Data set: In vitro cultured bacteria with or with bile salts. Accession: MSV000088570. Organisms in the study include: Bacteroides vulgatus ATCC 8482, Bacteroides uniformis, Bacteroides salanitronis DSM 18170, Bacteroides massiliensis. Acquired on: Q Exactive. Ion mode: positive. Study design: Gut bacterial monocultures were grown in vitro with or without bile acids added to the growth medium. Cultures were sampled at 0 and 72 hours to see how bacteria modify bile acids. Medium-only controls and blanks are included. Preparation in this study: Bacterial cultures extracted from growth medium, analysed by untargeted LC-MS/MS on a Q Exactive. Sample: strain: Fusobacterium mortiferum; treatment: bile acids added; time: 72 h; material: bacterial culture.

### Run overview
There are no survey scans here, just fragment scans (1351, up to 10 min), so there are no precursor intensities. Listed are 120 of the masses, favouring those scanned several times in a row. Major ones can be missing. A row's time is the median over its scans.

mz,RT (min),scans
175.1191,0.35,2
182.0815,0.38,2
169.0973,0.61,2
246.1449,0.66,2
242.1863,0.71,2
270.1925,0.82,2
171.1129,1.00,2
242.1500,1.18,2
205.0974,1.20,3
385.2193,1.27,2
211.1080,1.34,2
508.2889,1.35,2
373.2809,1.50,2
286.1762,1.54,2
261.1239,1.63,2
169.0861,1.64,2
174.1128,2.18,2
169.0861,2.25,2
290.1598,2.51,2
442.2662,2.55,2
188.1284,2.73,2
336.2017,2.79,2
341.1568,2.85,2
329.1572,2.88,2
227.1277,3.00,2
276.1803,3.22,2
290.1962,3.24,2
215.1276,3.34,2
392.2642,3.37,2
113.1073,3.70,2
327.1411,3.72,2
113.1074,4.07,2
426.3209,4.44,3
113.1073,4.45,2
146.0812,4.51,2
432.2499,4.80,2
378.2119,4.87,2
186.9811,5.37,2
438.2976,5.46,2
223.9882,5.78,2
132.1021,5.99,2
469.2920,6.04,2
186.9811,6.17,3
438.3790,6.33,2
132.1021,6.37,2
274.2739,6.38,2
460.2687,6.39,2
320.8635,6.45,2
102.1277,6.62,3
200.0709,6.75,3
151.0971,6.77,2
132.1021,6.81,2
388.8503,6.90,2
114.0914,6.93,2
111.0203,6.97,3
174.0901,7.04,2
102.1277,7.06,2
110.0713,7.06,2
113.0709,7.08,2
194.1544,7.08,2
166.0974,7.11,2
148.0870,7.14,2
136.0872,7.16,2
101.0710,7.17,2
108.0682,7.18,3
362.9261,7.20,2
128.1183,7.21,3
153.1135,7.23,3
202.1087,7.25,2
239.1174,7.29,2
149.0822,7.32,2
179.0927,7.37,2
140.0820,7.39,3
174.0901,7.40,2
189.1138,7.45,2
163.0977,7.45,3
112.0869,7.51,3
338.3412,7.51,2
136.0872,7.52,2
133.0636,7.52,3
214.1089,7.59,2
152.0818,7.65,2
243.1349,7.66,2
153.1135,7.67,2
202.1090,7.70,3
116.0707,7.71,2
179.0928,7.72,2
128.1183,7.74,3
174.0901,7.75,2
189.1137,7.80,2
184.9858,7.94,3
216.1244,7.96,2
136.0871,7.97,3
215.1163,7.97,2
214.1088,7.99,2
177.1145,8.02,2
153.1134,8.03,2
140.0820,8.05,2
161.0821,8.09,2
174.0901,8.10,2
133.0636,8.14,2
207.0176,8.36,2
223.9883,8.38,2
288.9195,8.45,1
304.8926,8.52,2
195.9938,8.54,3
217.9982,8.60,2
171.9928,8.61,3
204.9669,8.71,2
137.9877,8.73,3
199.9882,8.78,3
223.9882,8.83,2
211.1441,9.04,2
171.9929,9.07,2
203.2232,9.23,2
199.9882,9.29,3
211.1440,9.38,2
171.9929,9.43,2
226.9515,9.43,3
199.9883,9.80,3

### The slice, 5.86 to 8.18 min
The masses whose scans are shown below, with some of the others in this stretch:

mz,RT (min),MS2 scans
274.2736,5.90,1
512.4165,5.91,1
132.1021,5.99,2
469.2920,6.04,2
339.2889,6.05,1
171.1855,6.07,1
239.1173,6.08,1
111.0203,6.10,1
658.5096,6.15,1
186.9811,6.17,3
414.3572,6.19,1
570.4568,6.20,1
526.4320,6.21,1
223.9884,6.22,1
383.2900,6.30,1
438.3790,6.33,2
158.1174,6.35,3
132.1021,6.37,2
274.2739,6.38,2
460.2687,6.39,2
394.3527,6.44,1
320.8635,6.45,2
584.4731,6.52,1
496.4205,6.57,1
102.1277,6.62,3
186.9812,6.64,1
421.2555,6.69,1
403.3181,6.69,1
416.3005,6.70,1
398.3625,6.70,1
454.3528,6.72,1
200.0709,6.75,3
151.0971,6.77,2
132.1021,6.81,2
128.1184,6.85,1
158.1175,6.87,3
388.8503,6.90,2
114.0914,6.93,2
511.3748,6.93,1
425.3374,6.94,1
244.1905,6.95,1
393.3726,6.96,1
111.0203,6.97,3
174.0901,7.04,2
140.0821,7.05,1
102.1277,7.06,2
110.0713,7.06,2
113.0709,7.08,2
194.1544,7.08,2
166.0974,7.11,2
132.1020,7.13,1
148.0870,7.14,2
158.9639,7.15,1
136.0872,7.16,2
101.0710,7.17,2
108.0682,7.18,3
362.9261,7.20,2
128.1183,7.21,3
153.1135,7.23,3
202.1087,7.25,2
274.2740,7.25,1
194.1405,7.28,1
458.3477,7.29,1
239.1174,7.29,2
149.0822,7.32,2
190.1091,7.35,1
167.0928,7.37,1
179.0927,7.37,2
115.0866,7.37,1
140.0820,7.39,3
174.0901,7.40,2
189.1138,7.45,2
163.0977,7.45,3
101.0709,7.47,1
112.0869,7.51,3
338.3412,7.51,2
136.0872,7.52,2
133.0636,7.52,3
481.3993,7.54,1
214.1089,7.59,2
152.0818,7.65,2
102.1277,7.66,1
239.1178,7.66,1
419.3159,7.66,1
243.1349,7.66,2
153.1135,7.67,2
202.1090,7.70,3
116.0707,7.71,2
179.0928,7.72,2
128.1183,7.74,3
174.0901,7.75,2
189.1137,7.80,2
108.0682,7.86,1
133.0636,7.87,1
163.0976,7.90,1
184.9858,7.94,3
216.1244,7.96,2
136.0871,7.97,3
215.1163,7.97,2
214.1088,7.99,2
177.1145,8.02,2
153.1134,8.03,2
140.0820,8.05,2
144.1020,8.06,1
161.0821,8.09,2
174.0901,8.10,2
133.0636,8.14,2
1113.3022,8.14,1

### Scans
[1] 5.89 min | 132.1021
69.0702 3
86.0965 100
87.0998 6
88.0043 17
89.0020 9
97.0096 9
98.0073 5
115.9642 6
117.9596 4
Ion C6H14NO2+, likely [M+H]+ of C6H13NO2; structure open. Confidence 1.00. Likely class: Carboxylic acids and derivatives.
Annotated peaks: 86.0965: C5H12N+
Possible structures for C6H13NO2 [M+H]+ (probability): Leucine, CC(C)CC(N)C(=O)O, p=13%; Isoleucine, CCC(C)C(N)C(=O)O, p=6%; Norleucine, CCCCC(N)C(=O)O, p=4%; something else, p=77%

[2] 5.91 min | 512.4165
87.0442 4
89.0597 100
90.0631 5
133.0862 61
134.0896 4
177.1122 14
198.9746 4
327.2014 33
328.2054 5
Ion C26H58NO8+, likely [M+NH4]+ of C26H54O8; structure open. Confidence 0.95. Likely class: Organooxygen compounds.
Annotated peaks: 87.0442: C4H7O2+; 89.0597: C4H9O2+; 133.0862: C6H13O3+; 177.1122: C8H17O4+; 327.2014: C14H31O8+

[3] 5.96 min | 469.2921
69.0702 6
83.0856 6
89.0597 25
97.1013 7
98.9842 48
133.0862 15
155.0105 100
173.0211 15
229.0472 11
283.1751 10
A weak lead: LPG O-16:1, C22H45O8P, [M+H]+. Confidence 0.58.
Annotated peaks: 69.0702: C5H9+; 83.0856: C6H11+; 89.0597: C4H9O2+; 97.1013: C7H13+; 98.9842: H4O4P+; 133.0862: C6H13O3+; 155.0105: C3H8O5P+; 173.0211: C3H10O6P+; 229.0472: C6H14O7P+

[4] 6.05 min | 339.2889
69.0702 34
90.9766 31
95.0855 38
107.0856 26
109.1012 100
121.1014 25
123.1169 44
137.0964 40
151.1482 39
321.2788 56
Ion formula C21H39O3+; adduct and structure open. Confidence 1.00.
Annotated peaks: 69.0702: C5H9+; 95.0855: C7H11+; 107.0856: C8H11+; 109.1012: C8H13+; 121.1014: C9H13+; 123.1169: C9H15+; 137.0964: C9H13O+; 151.1482: C11H19+; 321.2788: C21H37O2+

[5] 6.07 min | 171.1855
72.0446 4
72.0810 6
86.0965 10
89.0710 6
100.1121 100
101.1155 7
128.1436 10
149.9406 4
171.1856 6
Ion C10H23N2+, likely [M+H]+ of C10H22N2; structure open. Confidence 0.90.
Annotated peaks: 72.0810: C4H10N+; 86.0965: C5H12N+; 100.1121: C6H14N+; 128.1436: C8H18N+; 171.1856: C10H23N2+ precursor

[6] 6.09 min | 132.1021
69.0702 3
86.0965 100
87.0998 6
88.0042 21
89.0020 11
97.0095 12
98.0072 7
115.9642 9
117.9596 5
Ion C6H14NO2+, likely [M+H]+ of C6H13NO2; structure open. Confidence 1.00.
Annotated peaks: 86.0965: C5H12N+
Possible structures for C6H13NO2 [M+H]+ (probability): Leucine, CC(C)CC(N)C(=O)O, p=13%; Isoleucine, CCC(C)C(N)C(=O)O, p=6%; Norleucine, CCCCC(N)C(=O)O, p=4%; something else, p=77%

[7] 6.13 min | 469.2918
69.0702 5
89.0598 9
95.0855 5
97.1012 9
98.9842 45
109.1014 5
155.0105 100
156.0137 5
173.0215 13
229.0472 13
Lipid LPG O-16:1 (C22H45O8P, [M+H]+); chains and positions are not fixed. Confidence 0.92.
Annotated peaks: 69.0702: C5H9+; 89.0598: C4H9O2+; 95.0855: C7H11+; 97.1012: C7H13+; 98.9842: H4O4P+; 109.1014: C8H13+; 155.0105: C3H8O5P+; 173.0215: C3H10O6P+; 229.0472: C6H14O7P+

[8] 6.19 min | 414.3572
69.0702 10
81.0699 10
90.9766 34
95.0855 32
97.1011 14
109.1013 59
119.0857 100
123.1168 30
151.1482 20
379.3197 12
Ion C24H48NO4+, likely [M+NH4]+ of C24H44O4; structure open. Confidence 0.93.
Annotated peaks: 69.0702: C5H9+; 81.0699: C6H9+; 95.0855: C7H11+; 97.1011: C7H13+; 109.1013: C8H13+; 119.0857: C9H11+; 123.1168: C9H15+; 151.1482: C11H19+; 379.3197: C24H43O3+

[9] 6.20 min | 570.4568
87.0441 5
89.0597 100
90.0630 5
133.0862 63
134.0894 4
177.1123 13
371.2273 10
Ion C29H64NO9+, likely [M+NH4]+ of C29H60O9; structure open. Confidence 0.96. Likely class: Organooxygen compounds.
Annotated peaks: 87.0441: C4H7O2+; 89.0597: C4H9O2+; 133.0862: C6H13O3+; 177.1123: C8H17O4+; 371.2273: C16H35O9+
Possible structures for C29H60O9 [M+NH4]+ (probability): CCCCCCCCCCCC(C)OCCOCCOCCOCCOCCOCCOCCOCCO, p=26%; CCCCCCCCCCCCCOCCOCCOCCOCCOCCOCCOCCOCCO, p=14%; CCCCCCCCCCC(CC)OCCOCCOCCOCCOCCOCCOCCOCCO (in silico), p=4%; CCCCCCC(CCCCCC)OCCOCCOCCOCCOCCOCCOCCOCCO (in silico), p=3%; something else, p=53%

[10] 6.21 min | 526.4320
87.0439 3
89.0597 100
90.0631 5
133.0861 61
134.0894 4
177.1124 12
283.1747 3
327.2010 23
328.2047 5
Ion C27H60NO8+, likely [M+NH4]+ of C27H56O8; structure open. Confidence 0.97. Likely class: Organooxygen compounds.
Annotated peaks: 327.2010: C14H31O8+
Possible structures for C27H56O8 [M+NH4]+ (probability): CCCCCCCCCCCCCOCCOCCOCCOCCOCCOCCOCCO, p=19%; CCCCCCCCCCCC(C)OCCOCCOCCOCCOCCOCCOCCO (in silico), p=10%; something else, p=71%

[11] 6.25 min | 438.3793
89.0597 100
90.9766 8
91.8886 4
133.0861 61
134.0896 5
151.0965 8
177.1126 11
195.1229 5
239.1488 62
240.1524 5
Ion C23H52NO6+, likely [M+NH4]+ of C23H48O6; structure open. Confidence 0.90. Likely class: Organooxygen compounds.
Annotated peaks: 151.0965: C6H15O4+; 195.1229: C8H19O5+; 239.1488: C10H23O6+
Possible structures for C23H48O6 [M+NH4]+ (probability): 2-[2-[2-[2-(2-tridecoxyethoxy)ethoxy]ethoxy]ethoxy]ethanol, CCCCCCCCCCCCCOCCOCCOCCOCCOCCO, p=13%; CCCCCCCCCCCC(C)OCCOCCOCCOCCOCCO (in silico), p=8%; CCCCCCCC(CCCCC)OCCOCCOCCOCCOCCO, p=3%; something else, p=76%

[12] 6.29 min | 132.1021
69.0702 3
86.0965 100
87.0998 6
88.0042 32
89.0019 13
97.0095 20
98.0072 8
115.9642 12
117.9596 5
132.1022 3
Ion C6H14NO2+, likely [M+H]+ of C6H13NO2; structure open. Confidence 0.99.
Annotated peaks: 86.0965: C5H12N+; 132.1022: C6H14NO2+ precursor
Possible structures for C6H13NO2 [M+H]+ (probability): Leucine, CC(C)CC(N)C(=O)O, p=13%; Isoleucine, CCC(C)C(N)C(=O)O, p=6%; Norleucine, CCCCC(N)C(=O)O, p=4%; something else, p=77%

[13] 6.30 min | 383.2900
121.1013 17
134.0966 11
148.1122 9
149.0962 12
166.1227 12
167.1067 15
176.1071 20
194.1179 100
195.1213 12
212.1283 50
Ion C21H39N2O4+, likely [M+NH4]+ of C21H35NO4; structure open. Confidence 0.98.
Annotated peaks: 121.1013: C9H13+; 134.0966: C9H12N+; 148.1122: C10H14N+; 149.0962: C10H13O+; 166.1227: C10H16NO+; 167.1067: C10H15O2+; 176.1071: C11H14NO+; 194.1179: C11H16NO2+; 212.1283: C11H18NO3+

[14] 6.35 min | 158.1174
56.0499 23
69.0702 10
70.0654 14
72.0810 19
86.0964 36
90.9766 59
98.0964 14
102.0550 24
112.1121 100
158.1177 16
Ion C8H16NO2+, likely [M+H]+ of C8H15NO2; structure open. Confidence 0.90. Likely class: Carboxylic acids and derivatives.
Annotated peaks: 56.0499: C3H6N+; 69.0702: C5H9+; 70.0654: C4H8N+; 72.0810: C4H10N+; 86.0964: C5H12N+; 98.0964: C6H12N+; 102.0550: C4H8NO2+; 112.1121: C7H14N+; 158.1177: C8H16NO2+ precursor
Possible structures for C8H15NO2 [M+H]+ (probability): 2-(ethenylamino)-4-methylpentanoic acid, C=CNC(CC(C)C)C(=O)O, p=11%; 2-methyl-4-(2-methylpropyl)-1,3-oxazolidin-5-one, CC(C)CC1NC(C)OC1=O, p=11%; something else, p=78%

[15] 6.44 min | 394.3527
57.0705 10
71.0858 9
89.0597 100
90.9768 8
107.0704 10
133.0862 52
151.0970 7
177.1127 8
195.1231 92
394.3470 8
Ion C21H48NO5+, likely [M+NH4]+ of C21H44O5; structure open. Confidence 0.96. Likely class: Organooxygen compounds.
Annotated peaks: 57.0705: C4H9+; 71.0858: C5H11+; 107.0704: C4H11O3+; 151.0970: C6H15O4+; 195.1231: C8H19O5+

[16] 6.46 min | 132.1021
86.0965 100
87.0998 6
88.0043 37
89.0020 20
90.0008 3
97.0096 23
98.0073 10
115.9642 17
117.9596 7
Ion C6H14NO2+, likely [M+H]+ of C6H13NO2; structure open. Confidence 0.99. Likely class: Carboxylic acids and derivatives.
Annotated peaks: 86.0965: C5H12N+
Possible structures for C6H13NO2 [M+H]+ (probability): Leucine, CC(C)CC(N)C(=O)O, p=13%; Isoleucine, CCC(C)C(N)C(=O)O, p=6%; Norleucine, CCCCC(N)C(=O)O, p=4%; something else, p=77%

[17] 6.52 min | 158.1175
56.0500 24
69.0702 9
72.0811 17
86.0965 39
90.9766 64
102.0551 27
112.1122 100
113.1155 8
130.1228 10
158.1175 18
Ion C8H16NO2+, likely [M+H]+ of C8H15NO2; structure open. Confidence 0.90. Likely class: Carboxylic acids and derivatives.
Annotated peaks: 56.0500: C3H6N+; 69.0702: C5H9+; 72.0811: C4H10N+; 86.0965: C5H12N+; 102.0551: C4H8NO2+; 112.1122: C7H14N+; 130.1228: C7H16NO+; 158.1175: C8H16NO2+ precursor
Possible structures for C8H15NO2 [M+H]+ (probability): 2-(ethenylamino)-4-methylpentanoic acid, C=CNC(CC(C)C)C(=O)O, p=11%; 2-methyl-4-(2-methylpropyl)-1,3-oxazolidin-5-one, CC(C)CC1NC(C)OC1=O, p=11%; something else, p=78%

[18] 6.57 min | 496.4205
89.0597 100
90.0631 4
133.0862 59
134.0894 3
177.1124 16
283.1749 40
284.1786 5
Ion C26H58NO7+, likely [M+NH4]+ of C26H54O7; structure open. Confidence 0.90. Likely class: Organooxygen compounds.
Annotated peaks: 283.1749: C12H27O7+

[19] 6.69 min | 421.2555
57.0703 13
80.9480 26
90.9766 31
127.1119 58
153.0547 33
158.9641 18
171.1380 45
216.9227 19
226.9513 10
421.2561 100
Ion formula C22H38NaO6+; adduct and structure open. Confidence 0.92. Likely class: Carboxylic acids and derivatives. This ion alone may not settle the call.
Annotated peaks: 57.0703: C4H9+; 127.1119: C8H15O+; 153.0547: C8H9O3+; 171.1380: C10H19O2+; 421.2561: C22H38NaO6+ precursor

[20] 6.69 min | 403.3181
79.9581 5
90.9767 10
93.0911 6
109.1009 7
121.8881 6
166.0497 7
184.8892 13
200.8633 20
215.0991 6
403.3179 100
Ion formula C24H44NaO3+; adduct and structure open. This ion alone may not settle the call.

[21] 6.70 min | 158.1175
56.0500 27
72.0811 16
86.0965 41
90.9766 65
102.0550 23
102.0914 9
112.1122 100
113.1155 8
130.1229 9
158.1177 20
Ion C8H16NO2+, likely [M+H]+ of C8H15NO2; structure open. Confidence 0.90. Likely class: Carboxylic acids and derivatives.
Annotated peaks: 56.0500: C3H6N+; 72.0811: C4H10N+; 86.0965: C5H12N+; 102.0550: C4H8NO2+; 102.0914: C5H12NO+; 112.1122: C7H14N+; 130.1229: C7H16NO+; 158.1177: C8H16NO2+ precursor
Possible structures for C8H15NO2 [M+H]+ (probability): 2-(ethenylamino)-4-methylpentanoic acid, C=CNC(CC(C)C)C(=O)O, p=11%; 2-methyl-4-(2-methylpropyl)-1,3-oxazolidin-5-one, CC(C)CC1NC(C)OC1=O, p=11%; something else, p=78%

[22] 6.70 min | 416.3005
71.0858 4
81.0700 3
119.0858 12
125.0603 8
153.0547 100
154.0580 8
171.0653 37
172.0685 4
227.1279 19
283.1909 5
Ion formula C22H42NO6+; adduct and structure open. Confidence 0.94. Likely class: Carboxylic acids and derivatives.
Annotated peaks: 71.0858: C5H11+; 119.0858: C9H11+; 125.0603: C7H9O2+; 153.0547: C8H9O3+; 171.0653: C8H11O4+; 227.1279: C12H19O4+; 283.1909: C16H27O4+

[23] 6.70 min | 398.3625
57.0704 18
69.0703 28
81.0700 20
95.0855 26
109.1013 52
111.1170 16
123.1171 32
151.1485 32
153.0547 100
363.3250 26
Ion C24H48NO3+, likely [M+NH4]+ of C24H44O3; structure open. Confidence 0.91.
Annotated peaks: 57.0704: C4H9+; 69.0703: C5H9+; 81.0700: C6H9+; 95.0855: C7H11+; 109.1013: C8H13+; 111.1170: C8H15+; 123.1171: C9H15+; 151.1485: C11H19+; 363.3250: C24H43O2+

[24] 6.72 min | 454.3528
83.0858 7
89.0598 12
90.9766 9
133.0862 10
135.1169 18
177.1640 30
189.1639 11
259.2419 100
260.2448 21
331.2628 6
Ion C26H48NO5+, likely [M+NH4]+ of C26H44O5; structure open. Confidence 0.93. Likely class: Prenol lipids.
Annotated peaks: 83.0858: C6H11+; 135.1169: C10H15+; 177.1640: C13H21+; 189.1639: C14H21+; 259.2419: C19H31+
Possible structures for C26H44O5 [M+NH4]+ (probability): CC(C)C1=CC2CCC3C(C)(C(=O)OCCOCCOCCO)CCCC3(C)C2CC1 (in silico), p=12%; something else, p=88%

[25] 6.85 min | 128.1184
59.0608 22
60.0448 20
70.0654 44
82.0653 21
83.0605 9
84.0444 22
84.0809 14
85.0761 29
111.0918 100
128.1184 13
Ion C6H14N3+, likely [M+H]+ of C6H13N3; structure open. Confidence 0.78.
Annotated peaks: 59.0608: C2H7N2+; 70.0654: C4H8N+; 82.0653: C5H8N+; 83.0605: C4H7N2+; 84.0809: C5H10N+; 85.0761: C4H9N2+; 111.0918: C6H11N2+; 128.1184: C6H14N3+ precursor

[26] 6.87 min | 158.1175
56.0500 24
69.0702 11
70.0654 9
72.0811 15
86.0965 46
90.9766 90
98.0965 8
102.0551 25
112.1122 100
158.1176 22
Ion C8H16NO2+, likely [M+H]+ of C8H15NO2; structure open. Confidence 0.90. Likely class: Carboxylic acids and derivatives.
Annotated peaks: 56.0500: C3H6N+; 69.0702: C5H9+; 70.0654: C4H8N+; 72.0811: C4H10N+; 86.0965: C5H12N+; 98.0965: C6H12N+; 102.0551: C4H8NO2+; 112.1122: C7H14N+; 158.1176: C8H16NO2+ precursor
Possible structures for C8H15NO2 [M+H]+ (probability): 2-(ethenylamino)-4-methylpentanoic acid, C=CNC(CC(C)C)C(=O)O, p=11%; 2-methyl-4-(2-methylpropyl)-1,3-oxazolidin-5-one, CC(C)CC1NC(C)OC1=O, p=11%; something else, p=78%

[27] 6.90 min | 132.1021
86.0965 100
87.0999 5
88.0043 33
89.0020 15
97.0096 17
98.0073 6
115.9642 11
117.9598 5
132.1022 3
Ion C6H14NO2+, likely [M+H]+ of C6H13NO2; structure open. Confidence 0.99. Likely class: Carboxylic acids and derivatives.
Annotated peaks: 86.0965: C5H12N+; 132.1022: C6H14NO2+ precursor
Possible structures for C6H13NO2 [M+H]+ (probability): Leucine, CC(C)CC(N)C(=O)O, p=13%; Isoleucine, CCC(C)C(N)C(=O)O, p=6%; Norleucine, CCCCC(N)C(=O)O, p=4%; something else, p=77%

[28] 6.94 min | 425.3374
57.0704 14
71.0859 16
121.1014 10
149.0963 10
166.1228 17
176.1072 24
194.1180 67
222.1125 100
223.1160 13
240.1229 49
Ion C24H45N2O4+, likely [M+NH4]+ of C24H41NO4; structure open. Confidence 0.93.
Annotated peaks: 57.0704: C4H9+; 71.0859: C5H11+; 121.1014: C9H13+; 149.0963: C10H13O+; 166.1228: C10H16NO+; 176.1072: C11H14NO+; 194.1180: C11H16NO2+; 222.1125: C12H16NO3+; 240.1229: C12H18NO4+

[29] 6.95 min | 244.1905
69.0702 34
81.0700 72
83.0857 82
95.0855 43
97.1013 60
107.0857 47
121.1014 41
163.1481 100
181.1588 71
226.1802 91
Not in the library, but it fragments like Brassylic acid (O=C(O)CCCCCCCCCCCC(=O)O) offset by -0.9840 = +HN -O. Ion C13H26NO3+, neutral C13H25NO3. Treat the relationship as a lead only.
Annotated peaks: 69.0702: C5H9+; 81.0700: C6H9+; 83.0857: C6H11+; 95.0855: C7H11+; 97.1013: C7H13+; 107.0857: C8H11+; 121.1014: C9H13+; 163.1481: C12H19+; 181.1588: C12H21O+; 226.1802: C13H24NO2+

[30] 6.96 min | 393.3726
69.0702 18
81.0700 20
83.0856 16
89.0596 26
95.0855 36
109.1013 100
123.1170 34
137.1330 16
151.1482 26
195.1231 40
Ion formula C26H49O2+; adduct and structure open. Confidence 0.97.
Annotated peaks: 69.0702: C5H9+; 81.0700: C6H9+; 83.0856: C6H11+; 95.0855: C7H11+; 109.1013: C8H13+; 123.1170: C9H15+; 137.1330: C10H17+; 151.1482: C11H19+

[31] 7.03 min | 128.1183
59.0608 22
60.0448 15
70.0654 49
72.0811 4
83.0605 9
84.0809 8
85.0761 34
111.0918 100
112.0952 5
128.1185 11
Ion formula C6H14N3+; adduct and structure open. Confidence 1.00.
Annotated peaks: 59.0608: C2H7N2+; 70.0654: C4H8N+; 72.0811: C4H10N+; 83.0605: C4H7N2+; 84.0809: C5H10N+; 85.0761: C4H9N2+; 111.0918: C6H11N2+; 128.1185: C6H14N3+ precursor
Possible structures for C6H13N3 [M+H]+ (probability): 2-(2-methyl-4,5-dihydroimidazol-1-yl)ethanamine, CC1=NCCN1CCN, p=10%; something else, p=90%

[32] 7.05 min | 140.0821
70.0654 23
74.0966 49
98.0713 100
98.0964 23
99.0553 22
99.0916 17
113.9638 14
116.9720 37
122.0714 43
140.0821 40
Ion C6H10N3O+, likely [M+H]+ of C6H9N3O; structure open. Confidence 0.91.
Annotated peaks: 70.0654: C4H8N+; 98.0713: C4H8N3+; 99.0553: C4H7N2O+; 122.0714: C6H8N3+; 140.0821: C6H10N3O+ precursor

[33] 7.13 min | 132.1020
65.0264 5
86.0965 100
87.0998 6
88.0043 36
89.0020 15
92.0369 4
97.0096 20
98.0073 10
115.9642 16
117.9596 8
Ion C6H14NO2+, likely [M+H]+ of C6H13NO2; structure open. Confidence 0.98. Likely class: Carboxylic acids and derivatives.
Annotated peaks: 86.0965: C5H12N+
Possible structures for C6H13NO2 [M+H]+ (probability): Leucine, CC(C)CC(N)C(=O)O, p=13%; Isoleucine, CCC(C)C(N)C(=O)O, p=6%; Norleucine, CCCCC(N)C(=O)O, p=4%; something else, p=77%

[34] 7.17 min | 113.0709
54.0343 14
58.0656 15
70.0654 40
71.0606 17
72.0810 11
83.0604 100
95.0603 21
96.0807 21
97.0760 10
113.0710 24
Ion C5H9N2O+, likely [M+H]+ of C5H8N2O; structure open. Confidence 0.77.
Annotated peaks: 54.0343: C3H4N+; 58.0656: C3H8N+; 70.0654: C4H8N+; 71.0606: C3H7N2+; 83.0604: C4H7N2+; 95.0603: C5H7N2+; 113.0710: C5H9N2O+ precursor

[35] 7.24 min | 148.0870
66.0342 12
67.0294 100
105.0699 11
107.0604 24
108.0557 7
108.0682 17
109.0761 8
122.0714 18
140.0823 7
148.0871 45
Ion formula C8H10N3+; adduct and structure open. Confidence 1.00.
Annotated peaks: 66.0342: C4H4N+; 67.0294: C3H3N2+; 107.0604: C6H7N2+; 108.0557: C5H6N3+; 108.0682: C6H8N2+•; 109.0761: C6H9N2+; 122.0714: C6H8N3+; 148.0871: C8H10N3+ precursor

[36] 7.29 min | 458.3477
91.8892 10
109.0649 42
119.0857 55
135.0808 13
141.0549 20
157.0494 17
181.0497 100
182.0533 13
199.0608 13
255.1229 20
Ion formula C25H48NO6+; adduct and structure open. Confidence 0.94.
Annotated peaks: 109.0649: C7H9O+; 119.0857: C9H11+; 135.0808: C9H11O+; 141.0549: C7H9O3+; 157.0494: C7H9O4+; 181.0497: C9H9O4+; 199.0608: C9H11O5+

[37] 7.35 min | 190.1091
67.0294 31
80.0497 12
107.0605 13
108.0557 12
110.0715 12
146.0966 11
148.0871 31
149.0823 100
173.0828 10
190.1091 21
Ion formula C9H12N5+; adduct and structure open. Confidence 0.99.
Annotated peaks: 67.0294: C3H3N2+; 80.0497: C5H6N+; 107.0605: C6H7N2+; 108.0557: C5H6N3+; 110.0715: C5H8N3+; 148.0871: C8H10N3+; 149.0823: C7H9N4+; 173.0828: C9H9N4+; 190.1091: C9H12N5+ precursor

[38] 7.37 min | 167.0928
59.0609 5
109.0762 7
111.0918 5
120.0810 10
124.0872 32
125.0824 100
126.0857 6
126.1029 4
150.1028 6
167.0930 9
Ion C7H11N4O+, likely [M+H]+ of C7H10N4O; structure open. Confidence 0.94. Likely class: Organonitrogen compounds.
Annotated peaks: 59.0609: C2H7N2+; 109.0762: C6H9N2+; 111.0918: C6H11N2+; 124.0872: C6H10N3+; 125.0824: C5H9N4+; 167.0930: C7H11N4O+ precursor
Possible structures for C7H10N4O [M+H]+ (probability): CC(=O)Nc1nc(C)nc(C)n1 (in silico), p=6%; CC(=O)Nc1nnc(C)c(C)n1 (in silico), p=5%; N-[6-(methylamino)pyrimidin-4-yl]acetamide, CNc1cc(NC(C)=O)ncn1, p=4%; something else, p=85%

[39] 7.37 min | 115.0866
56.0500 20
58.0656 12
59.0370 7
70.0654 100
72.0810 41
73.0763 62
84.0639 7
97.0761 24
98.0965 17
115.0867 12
Ion C5H11N2O+, likely [M+H]+ of C5H10N2O; structure open. Confidence 0.90.
Annotated peaks: 56.0500: C3H6N+; 58.0656: C3H8N+; 70.0654: C4H8N+; 72.0810: C4H10N+; 73.0763: C3H9N2+; 97.0761: C5H9N2+; 115.0867: C5H11N2O+ precursor

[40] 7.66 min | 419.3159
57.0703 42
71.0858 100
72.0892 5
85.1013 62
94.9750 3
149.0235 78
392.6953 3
Level 4: C26H42O4 | [M+H]+.
Annotated peaks: 57.0703: C4H9+; 71.0858: C5H11+; 85.1013: C6H13+; 149.0235: C8H5O3+

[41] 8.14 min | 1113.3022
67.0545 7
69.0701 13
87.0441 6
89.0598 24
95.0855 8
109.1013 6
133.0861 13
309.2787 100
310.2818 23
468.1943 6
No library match. Formula: undetermined. Fragments with one fitting formula: 133.0861 C6H13O3+, 109.1013 C8H13+, 95.0855 C7H11+, 89.0598 C4H9O2+, 87.0441 C4H7O2+, 69.0701 C5H9+, 67.0545 C5H7+.

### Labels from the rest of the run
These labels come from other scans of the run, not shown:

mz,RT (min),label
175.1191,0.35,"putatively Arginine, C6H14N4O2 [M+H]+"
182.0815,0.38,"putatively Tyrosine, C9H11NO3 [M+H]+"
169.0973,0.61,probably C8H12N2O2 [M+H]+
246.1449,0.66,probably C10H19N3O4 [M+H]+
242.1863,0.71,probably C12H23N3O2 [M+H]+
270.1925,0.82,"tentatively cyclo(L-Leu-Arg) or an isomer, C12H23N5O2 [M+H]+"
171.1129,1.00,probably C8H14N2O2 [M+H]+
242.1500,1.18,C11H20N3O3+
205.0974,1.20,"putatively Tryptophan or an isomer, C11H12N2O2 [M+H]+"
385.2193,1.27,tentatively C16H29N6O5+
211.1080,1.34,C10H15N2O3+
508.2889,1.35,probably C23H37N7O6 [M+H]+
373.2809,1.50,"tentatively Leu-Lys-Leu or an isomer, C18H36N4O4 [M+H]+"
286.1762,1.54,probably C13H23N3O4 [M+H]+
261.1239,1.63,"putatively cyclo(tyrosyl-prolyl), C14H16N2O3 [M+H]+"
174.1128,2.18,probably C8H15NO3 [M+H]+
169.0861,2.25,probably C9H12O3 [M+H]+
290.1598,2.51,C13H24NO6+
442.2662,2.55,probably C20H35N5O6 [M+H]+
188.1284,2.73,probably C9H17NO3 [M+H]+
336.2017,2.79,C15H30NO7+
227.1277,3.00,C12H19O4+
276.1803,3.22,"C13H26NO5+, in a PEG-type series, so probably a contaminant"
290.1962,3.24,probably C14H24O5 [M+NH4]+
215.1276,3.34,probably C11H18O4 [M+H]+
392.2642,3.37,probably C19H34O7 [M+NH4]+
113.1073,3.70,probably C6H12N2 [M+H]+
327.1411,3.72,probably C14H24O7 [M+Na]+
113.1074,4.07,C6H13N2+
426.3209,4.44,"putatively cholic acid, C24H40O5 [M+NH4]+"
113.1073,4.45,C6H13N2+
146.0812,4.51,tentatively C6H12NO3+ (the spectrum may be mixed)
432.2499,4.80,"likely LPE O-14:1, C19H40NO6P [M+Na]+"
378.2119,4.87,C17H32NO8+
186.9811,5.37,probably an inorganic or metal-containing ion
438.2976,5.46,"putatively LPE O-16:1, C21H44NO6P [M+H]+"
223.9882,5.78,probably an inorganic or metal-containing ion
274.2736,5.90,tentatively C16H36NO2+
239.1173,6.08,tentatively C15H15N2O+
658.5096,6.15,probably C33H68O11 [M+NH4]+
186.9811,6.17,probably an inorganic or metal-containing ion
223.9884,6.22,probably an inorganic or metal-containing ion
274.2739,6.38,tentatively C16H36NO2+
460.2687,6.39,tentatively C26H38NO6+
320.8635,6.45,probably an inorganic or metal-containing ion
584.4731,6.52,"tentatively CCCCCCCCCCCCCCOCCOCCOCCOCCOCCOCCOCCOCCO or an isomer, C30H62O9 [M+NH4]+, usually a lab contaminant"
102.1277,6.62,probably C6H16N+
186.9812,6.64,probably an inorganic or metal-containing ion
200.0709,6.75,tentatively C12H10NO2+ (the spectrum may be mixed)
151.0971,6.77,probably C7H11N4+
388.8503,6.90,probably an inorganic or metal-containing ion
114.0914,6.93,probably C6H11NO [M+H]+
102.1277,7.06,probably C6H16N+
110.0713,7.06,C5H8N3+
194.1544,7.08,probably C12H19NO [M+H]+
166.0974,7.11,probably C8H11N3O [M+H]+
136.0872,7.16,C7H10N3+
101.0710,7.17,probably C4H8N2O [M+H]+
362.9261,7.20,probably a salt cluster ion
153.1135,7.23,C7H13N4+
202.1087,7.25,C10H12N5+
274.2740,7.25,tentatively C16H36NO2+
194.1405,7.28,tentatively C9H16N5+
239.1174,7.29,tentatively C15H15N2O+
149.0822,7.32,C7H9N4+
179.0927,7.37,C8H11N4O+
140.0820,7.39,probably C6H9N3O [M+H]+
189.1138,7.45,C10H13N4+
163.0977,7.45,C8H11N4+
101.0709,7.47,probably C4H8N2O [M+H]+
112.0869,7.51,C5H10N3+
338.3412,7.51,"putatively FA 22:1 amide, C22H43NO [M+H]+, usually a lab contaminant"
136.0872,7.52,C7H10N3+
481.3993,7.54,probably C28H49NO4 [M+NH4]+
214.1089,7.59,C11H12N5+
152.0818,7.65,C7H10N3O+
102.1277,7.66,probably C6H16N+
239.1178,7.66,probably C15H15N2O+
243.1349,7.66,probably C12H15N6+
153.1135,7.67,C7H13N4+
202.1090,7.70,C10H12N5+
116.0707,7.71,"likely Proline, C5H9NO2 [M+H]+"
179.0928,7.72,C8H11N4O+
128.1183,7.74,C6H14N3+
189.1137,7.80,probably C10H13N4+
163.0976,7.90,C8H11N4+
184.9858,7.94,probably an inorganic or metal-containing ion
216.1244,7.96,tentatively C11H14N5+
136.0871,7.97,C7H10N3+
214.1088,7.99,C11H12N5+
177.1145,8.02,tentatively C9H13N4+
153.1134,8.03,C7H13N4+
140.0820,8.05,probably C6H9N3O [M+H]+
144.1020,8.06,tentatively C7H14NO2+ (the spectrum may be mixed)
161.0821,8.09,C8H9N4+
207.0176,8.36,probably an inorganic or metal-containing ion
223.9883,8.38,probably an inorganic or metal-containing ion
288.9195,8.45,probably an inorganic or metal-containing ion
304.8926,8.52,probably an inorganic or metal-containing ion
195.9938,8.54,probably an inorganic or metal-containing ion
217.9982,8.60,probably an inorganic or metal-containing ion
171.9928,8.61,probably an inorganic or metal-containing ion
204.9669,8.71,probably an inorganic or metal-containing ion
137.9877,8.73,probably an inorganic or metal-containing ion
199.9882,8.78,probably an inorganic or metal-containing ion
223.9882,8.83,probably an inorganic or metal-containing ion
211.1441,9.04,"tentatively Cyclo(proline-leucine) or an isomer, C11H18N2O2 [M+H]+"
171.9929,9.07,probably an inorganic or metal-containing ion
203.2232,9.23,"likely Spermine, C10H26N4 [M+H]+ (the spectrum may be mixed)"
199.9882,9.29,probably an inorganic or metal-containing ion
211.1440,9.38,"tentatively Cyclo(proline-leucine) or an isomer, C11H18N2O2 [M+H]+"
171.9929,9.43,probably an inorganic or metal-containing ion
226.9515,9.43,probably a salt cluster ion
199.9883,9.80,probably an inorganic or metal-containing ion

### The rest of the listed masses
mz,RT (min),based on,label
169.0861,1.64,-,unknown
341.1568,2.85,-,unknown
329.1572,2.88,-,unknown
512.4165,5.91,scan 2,"probably C26H54O8 [M+NH4]+, in a PEG-type series, so probably a contaminant"
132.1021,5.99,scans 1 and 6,probably C6H13NO2 [M+H]+
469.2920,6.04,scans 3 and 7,"LPG O-16:1, C22H45O8P [M+H]+"
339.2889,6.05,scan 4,C21H39O3+
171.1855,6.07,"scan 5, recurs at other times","probably C10H22N2 [M+H]+ (perhaps background, or a peak's tail)"
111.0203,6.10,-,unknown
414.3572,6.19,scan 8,probably C24H44O4 [M+NH4]+
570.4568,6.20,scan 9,"probably C29H60O9 [M+NH4]+, in a PEG-type series, so probably a contaminant"
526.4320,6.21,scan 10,"probably C27H56O8 [M+NH4]+, in a PEG-type series, so probably a contaminant"
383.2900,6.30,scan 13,probably C21H35NO4 [M+NH4]+
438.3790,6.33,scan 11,"probably C23H48O6 [M+NH4]+, in a PEG-type series, so probably a contaminant"
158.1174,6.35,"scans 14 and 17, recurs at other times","probably C8H15NO2 [M+H]+ (perhaps background, or a peak's tail)"
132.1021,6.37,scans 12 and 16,probably C6H13NO2 [M+H]+
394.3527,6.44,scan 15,"probably C21H44O5 [M+NH4]+, in a PEG-type series, so probably a contaminant"
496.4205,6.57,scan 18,"probably C26H54O7 [M+NH4]+, in a PEG-type series, so probably a contaminant"
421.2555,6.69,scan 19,probably C22H38NaO6+
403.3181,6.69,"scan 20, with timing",probably [M+Na]+ of the molecule that gives 398.3625 (C24H44O3)
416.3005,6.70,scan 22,C22H42NO6+
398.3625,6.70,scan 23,probably C24H44O3 [M+NH4]+
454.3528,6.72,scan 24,probably C26H44O5 [M+NH4]+
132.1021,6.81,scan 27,probably C6H13NO2 [M+H]+
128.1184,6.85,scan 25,probably C6H13N3 [M+H]+
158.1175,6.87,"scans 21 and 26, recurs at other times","probably C8H15NO2 [M+H]+ (perhaps background, or a peak's tail)"
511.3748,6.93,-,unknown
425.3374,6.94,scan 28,probably C24H41NO4 [M+NH4]+
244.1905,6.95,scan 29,C13H26NO3+
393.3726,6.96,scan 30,C26H49O2+
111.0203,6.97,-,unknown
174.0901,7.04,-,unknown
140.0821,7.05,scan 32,probably C6H9N3O [M+H]+
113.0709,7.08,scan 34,probably C5H8N2O [M+H]+
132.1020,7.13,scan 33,probably C6H13NO2 [M+H]+
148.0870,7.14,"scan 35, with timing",probably [M+H-H2O]+ of the molecule that gives 166.0974 (C8H11N3O)
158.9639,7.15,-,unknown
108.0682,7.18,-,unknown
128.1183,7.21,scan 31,C6H14N3+
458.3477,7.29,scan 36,C25H48NO6+
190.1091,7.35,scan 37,C9H12N5+
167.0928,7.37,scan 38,probably C7H10N4O [M+H]+
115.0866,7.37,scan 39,probably C5H10N2O [M+H]+
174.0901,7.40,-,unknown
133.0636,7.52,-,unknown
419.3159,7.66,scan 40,probably C26H42O4 [M+H]+
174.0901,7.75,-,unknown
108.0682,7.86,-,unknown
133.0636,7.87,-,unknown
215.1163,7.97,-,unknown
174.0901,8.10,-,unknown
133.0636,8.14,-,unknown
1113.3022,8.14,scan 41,unknown

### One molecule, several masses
- At 6.70 min, 2 masses probably come from one molecule, C24H44O3: 398.3625 [M+NH4]+ and 403.3181 [M+Na]+.
- At 7.11 min, 2 masses probably come from one molecule, C8H11N3O: 166.0974 [M+H]+ and 148.0870 [M+H-H2O]+.